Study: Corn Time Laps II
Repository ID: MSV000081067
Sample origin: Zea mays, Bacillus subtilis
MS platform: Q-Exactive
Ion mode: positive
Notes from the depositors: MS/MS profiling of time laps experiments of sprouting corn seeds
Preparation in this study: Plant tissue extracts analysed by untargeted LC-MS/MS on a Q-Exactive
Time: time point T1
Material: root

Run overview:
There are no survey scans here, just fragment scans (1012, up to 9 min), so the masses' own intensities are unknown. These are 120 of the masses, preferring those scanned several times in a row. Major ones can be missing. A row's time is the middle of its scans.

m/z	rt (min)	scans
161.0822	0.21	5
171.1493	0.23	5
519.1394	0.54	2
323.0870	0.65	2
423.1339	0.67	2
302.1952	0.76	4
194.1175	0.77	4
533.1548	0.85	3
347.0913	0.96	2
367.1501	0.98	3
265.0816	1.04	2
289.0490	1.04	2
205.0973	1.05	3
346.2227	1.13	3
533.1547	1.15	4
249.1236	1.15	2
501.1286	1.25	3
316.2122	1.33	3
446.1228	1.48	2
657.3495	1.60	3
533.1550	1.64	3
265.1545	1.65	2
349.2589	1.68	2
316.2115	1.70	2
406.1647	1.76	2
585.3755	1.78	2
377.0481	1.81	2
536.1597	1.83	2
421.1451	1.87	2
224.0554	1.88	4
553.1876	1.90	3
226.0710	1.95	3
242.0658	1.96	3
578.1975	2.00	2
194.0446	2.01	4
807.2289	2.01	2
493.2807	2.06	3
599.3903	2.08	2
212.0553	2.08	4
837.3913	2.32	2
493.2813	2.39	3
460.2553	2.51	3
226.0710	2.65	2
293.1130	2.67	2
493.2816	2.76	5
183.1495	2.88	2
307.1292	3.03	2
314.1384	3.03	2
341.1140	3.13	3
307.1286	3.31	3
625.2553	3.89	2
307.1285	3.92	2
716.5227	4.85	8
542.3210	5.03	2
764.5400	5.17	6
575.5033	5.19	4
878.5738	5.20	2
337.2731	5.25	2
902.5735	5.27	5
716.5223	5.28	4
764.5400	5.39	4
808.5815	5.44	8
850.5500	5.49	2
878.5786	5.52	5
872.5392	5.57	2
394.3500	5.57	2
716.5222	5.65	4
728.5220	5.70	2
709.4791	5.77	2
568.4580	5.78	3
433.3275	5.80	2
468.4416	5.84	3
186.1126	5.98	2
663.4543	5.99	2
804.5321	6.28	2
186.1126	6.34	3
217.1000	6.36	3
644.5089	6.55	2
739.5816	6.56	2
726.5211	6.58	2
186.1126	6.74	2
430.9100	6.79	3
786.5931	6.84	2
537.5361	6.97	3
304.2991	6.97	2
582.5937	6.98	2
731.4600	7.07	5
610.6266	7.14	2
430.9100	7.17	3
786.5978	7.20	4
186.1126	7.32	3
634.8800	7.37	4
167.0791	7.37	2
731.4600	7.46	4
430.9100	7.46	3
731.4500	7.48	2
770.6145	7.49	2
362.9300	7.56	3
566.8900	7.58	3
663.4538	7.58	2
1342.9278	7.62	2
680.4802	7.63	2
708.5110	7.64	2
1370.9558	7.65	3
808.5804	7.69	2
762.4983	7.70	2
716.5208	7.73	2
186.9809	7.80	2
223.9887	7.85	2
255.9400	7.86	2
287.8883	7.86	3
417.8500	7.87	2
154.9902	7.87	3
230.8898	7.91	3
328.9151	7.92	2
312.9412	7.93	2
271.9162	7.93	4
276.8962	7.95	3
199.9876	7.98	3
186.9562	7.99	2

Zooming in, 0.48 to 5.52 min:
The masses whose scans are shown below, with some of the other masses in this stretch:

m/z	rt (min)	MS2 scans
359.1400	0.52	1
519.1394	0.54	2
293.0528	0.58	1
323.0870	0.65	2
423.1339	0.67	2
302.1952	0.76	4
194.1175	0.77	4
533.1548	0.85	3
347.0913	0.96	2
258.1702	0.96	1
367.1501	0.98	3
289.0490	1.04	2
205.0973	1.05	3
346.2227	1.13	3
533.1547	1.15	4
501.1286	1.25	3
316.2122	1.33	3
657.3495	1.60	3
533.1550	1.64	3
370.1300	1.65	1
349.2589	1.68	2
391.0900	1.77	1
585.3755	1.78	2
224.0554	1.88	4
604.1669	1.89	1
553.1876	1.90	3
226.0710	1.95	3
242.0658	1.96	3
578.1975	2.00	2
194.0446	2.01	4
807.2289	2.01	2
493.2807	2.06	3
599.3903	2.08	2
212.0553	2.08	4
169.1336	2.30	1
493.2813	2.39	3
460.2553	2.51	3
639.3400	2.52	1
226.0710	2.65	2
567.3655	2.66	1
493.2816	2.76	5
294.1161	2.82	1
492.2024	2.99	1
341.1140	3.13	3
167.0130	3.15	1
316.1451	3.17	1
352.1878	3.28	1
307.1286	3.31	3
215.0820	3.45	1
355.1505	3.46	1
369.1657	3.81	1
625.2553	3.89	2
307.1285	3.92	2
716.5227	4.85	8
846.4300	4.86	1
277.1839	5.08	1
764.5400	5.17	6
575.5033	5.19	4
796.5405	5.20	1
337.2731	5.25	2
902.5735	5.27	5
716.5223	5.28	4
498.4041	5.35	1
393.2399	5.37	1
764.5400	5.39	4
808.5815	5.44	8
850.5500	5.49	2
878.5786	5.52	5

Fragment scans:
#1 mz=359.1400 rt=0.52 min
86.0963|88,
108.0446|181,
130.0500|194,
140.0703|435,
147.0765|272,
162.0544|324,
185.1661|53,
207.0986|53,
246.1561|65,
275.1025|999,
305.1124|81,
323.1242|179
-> Fragments with one fitting formula: 147.0765 C5H11N2O3+, 130.0500 C5H8NO3+, 108.0446 C6H6NO+, 86.0963 C5H12N+.

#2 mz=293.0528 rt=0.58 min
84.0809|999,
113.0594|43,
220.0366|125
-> Tentative formulas, best first: C9H14N2O7P+ 0.23. Fragments with one fitting formula: 84.0809 C5H10N+.

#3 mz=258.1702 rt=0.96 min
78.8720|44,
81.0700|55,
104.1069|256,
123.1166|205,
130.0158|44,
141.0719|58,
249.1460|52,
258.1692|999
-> Tentative formulas, best first: C13H24NO4+ 0.41. Fragments with one fitting formula: 123.1166 C9H15+, 104.1069 C5H14NO+, 81.0700 C6H9+.

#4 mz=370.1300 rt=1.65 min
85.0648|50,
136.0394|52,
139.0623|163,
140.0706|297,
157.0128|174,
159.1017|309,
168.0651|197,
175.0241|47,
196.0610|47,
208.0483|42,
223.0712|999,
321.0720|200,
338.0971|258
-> Fragments with one fitting formula: 159.1017 C8H15O3+, 140.0706 C7H10NO2+.

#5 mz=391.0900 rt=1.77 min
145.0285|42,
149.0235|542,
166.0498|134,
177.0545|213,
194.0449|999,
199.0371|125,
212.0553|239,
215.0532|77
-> Tentative formulas, best first: C19H16N2NaO6+ 0.36.

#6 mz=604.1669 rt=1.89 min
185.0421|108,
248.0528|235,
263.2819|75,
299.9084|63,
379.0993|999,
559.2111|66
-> Ion formula probably C26H31NNaO14+.
Assigned peaks:
- 185.0421 C6H10NaO5+
- 248.0528 C10H11NNaO5+
- 379.0993 C16H20NaO9+

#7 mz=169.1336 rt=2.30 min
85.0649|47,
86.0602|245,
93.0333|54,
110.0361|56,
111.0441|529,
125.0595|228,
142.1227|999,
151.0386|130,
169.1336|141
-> Likely formula C9H16N2O ([M+H]+, ion C9H17N2O+). A better scan would help confirm this.
Assigned peaks:
- 85.0649 C5H9O+
- 86.0602 C4H8NO+
- 142.1227 C8H16NO+
- 169.1336 C9H17N2O+ precursor

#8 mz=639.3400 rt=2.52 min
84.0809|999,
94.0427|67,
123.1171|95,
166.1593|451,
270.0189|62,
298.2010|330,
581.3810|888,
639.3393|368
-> Fragments with one fitting formula: 166.1593 C11H20N+, 123.1171 C9H15+, 84.0809 C5H10N+.

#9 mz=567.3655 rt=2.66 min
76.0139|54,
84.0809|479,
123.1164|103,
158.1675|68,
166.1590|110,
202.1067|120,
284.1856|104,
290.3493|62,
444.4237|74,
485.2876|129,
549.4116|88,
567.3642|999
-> Fragments with one fitting formula: 166.1590 C11H20N+, 123.1164 C9H15+, 84.0809 C5H10N+.

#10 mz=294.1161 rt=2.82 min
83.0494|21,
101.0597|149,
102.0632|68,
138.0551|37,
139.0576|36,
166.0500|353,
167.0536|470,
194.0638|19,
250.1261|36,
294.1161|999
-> Fragments with one fitting formula: 138.0551 C7H8NO2+, 101.0597 C5H9O2+.

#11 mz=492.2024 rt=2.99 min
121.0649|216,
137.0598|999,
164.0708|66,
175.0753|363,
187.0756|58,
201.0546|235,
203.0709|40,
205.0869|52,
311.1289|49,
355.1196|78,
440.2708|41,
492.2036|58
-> Ion formula probably C28H30NO7+.
Assigned peaks:
- 121.0649 C8H9O+
- 137.0598 C8H9O2+
- 164.0708 C9H10NO2+
- 175.0753 C11H11O2+
- 187.0756 C12H11O2+
- 201.0546 C12H9O3+
- 203.0709 C12H11O3+
- 205.0869 C12H13O3+
- 311.1289 C19H19O4+
- 492.2036 C28H30NO7+ precursor

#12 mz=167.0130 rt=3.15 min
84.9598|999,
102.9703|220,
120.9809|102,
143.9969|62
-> Likely inorganic or metal-containing ion.

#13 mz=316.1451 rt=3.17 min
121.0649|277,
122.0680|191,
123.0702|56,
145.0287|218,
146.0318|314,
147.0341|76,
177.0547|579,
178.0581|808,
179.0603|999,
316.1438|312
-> Ion formula probably C18H20NO4+. What was isolated is the M+2 isotope of that ion.

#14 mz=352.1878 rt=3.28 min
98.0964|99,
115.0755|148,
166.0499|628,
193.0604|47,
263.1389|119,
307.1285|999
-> Ion formula C20H27NNaO3+; adduct and structure open. This ion alone may not settle the call.

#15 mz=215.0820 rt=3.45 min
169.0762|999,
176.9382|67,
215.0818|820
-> Likely formula C12H10N2O2 ([M+H]+, ion C12H11N2O2+).
Assigned peaks:
- 169.0762 C11H9N2+
- 215.0818 C12H11N2O2+ precursor
Possible structures for C12H10N2O2 [M+H]+ (probability):
- 4,9-dihydro-3H-pyrido[3,4-b]indole-3-carboxylic acid, O=C(O)C1Cc2c([nH]c3ccccc23)C=N1: 24%
- not listed: 76%

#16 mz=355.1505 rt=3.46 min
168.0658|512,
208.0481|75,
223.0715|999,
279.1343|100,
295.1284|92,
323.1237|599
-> Likely formula C16H22N2O7 ([M+H]+, ion C16H23N2O7+).
Assigned peaks:
- 168.0658 C8H10NO3+
- 223.0715 C10H11N2O4+
- 279.1343 C14H19N2O4+
- 295.1284 C14H19N2O5+
- 323.1237 C15H19N2O6+

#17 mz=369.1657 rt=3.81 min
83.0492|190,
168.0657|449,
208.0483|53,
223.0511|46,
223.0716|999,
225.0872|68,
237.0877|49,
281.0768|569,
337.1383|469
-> Likely formula C17H24N2O7 ([M+H]+, ion C17H25N2O7+).
Assigned peaks:
- 83.0492 C5H7O+
- 168.0657 C8H10NO3+
- 223.0716 C10H11N2O4+
- 225.0872 C10H13N2O4+
- 237.0877 C11H13N2O4+
- 281.0768 C12H13N2O6+
- 337.1383 C16H21N2O6+

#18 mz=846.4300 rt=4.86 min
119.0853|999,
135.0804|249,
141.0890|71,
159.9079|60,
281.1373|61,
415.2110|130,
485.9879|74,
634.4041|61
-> Fragments with one fitting formula: 135.0804 C9H11O+, 119.0853 C9H11+.

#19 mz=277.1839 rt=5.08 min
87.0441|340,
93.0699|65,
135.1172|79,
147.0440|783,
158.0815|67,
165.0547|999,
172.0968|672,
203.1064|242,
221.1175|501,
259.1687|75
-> Fragments with one fitting formula: 87.0441 C4H7O2+.

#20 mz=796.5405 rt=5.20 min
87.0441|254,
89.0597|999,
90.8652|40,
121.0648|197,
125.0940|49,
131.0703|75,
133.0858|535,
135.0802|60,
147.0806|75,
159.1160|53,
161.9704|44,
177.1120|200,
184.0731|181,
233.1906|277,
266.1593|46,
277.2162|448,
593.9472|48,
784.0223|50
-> Likely formula C40H74O14 ([M+NH4]+, ion C40H78NO14+).
Assigned peaks:
- 87.0441 C4H7O2+
- 89.0597 C4H9O2+
- 121.0648 C8H9O+
- 131.0703 C6H11O3+
- 133.0858 C6H13O3+
- 135.0802 C9H11O+
- 147.0806 C10H11O+
- 159.1160 C12H15+
- 177.1120 C8H17O4+
- 233.1906 C16H25O+
- 266.1593 C11H24NO6+
- 277.2162 C18H29O2+
Possible structures for C40H74O14 [M+NH4]+ (probability):
- Triton X-100.13, CC(C)(C)CC(C)(C)c1ccc(OCCOCCOCCOCCOCCOCCOCCOCCOCCOCCOCCOCCOCCO)cc1: 49%
- CCCCCCCCc1ccc(OCCOCCOCCOCCOCCOCCOCCOCCOCCOCCOCCOCCOCCO)cc1: 22%
- not listed: 29%

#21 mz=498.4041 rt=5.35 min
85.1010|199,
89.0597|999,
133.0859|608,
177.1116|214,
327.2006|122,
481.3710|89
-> Fragments with one fitting formula: 133.0859 C6H13O3+, 89.0597 C4H9O2+, 85.1010 C6H13+.

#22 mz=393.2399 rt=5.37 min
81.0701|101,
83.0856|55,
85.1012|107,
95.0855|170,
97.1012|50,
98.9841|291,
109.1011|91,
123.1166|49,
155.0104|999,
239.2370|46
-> Ion formula C19H38O6P+; adduct and structure open. Likely class: Glycerophospholipids.
Assigned peaks:
- 81.0701 C6H9+
- 83.0856 C6H11+
- 85.1012 C6H13+
- 95.0855 C7H11+
- 97.1012 C7H13+
- 98.9841 H4O4P+
- 109.1011 C8H13+
- 123.1166 C9H15+
- 155.0104 C3H8O5P+
- 239.2370 C16H31O+

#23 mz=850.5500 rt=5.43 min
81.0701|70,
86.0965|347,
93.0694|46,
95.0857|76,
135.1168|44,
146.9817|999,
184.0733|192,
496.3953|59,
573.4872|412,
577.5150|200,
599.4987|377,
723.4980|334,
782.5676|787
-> Fragments with one fitting formula: 95.0857 C7H11+, 86.0965 C5H12N+, 81.0701 C6H9+.

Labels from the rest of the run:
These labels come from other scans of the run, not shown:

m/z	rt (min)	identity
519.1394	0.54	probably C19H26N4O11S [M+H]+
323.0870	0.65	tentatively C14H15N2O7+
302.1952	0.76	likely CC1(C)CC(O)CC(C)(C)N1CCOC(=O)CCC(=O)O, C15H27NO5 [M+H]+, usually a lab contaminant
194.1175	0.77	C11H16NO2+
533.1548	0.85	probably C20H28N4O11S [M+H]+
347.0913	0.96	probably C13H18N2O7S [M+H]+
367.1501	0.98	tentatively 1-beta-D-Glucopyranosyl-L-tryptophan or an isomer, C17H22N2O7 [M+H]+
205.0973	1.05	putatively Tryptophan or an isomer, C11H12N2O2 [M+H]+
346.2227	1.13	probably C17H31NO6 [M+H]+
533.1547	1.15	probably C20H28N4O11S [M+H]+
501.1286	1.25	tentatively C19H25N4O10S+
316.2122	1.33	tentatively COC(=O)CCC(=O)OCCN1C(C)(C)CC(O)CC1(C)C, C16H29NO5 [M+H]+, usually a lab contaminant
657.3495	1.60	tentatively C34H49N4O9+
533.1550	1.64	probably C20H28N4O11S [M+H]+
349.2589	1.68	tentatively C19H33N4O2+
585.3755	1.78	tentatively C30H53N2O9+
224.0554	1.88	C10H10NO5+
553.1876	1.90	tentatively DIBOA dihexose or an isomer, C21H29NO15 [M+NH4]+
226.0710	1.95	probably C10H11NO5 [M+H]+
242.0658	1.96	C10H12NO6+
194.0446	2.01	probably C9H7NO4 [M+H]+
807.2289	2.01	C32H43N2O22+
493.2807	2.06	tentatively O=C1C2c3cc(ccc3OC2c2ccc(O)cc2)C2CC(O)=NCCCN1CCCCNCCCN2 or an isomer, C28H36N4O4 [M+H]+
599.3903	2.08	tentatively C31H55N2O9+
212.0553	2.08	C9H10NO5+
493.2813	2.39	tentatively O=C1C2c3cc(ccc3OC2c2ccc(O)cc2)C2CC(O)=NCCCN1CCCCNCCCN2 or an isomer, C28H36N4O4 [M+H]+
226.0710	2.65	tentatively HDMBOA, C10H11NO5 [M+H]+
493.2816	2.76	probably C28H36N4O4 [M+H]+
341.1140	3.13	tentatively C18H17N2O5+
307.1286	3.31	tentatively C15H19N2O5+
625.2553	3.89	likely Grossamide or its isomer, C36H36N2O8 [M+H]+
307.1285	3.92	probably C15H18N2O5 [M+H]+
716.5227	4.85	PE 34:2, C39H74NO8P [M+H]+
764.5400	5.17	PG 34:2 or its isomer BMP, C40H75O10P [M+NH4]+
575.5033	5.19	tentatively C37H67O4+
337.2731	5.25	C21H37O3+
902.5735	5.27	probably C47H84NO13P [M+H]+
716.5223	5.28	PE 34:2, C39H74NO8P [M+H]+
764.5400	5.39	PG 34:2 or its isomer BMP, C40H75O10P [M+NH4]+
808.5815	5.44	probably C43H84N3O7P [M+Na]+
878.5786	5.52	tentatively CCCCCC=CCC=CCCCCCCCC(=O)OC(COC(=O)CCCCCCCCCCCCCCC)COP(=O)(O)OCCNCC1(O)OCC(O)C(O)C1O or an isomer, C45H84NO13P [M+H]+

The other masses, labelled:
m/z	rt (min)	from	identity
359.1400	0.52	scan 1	no label
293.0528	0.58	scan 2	no label
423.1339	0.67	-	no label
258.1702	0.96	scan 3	no label
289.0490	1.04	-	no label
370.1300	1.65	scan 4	no label
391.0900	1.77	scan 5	no label
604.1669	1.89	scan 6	tentatively C26H31NNaO14+
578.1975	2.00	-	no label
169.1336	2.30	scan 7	probably C9H16N2O [M+H]+
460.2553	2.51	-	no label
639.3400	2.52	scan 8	no label
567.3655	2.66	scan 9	no label
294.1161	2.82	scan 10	no label
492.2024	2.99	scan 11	tentatively C28H30NO7+
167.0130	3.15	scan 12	probably an inorganic or metal-containing ion
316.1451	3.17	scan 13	perhaps an isotope peak of C18H20NO4+
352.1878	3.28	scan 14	probably C20H27NNaO3+
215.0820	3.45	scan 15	probably C12H10N2O2 [M+H]+
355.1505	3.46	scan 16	probably C16H22N2O7 [M+H]+
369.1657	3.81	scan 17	probably C17H24N2O7 [M+H]+
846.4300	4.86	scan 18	no label
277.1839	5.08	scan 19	no label
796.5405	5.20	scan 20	probably C40H74O14 [M+NH4]+
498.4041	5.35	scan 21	no label
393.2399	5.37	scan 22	C19H38O6P+
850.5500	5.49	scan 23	no label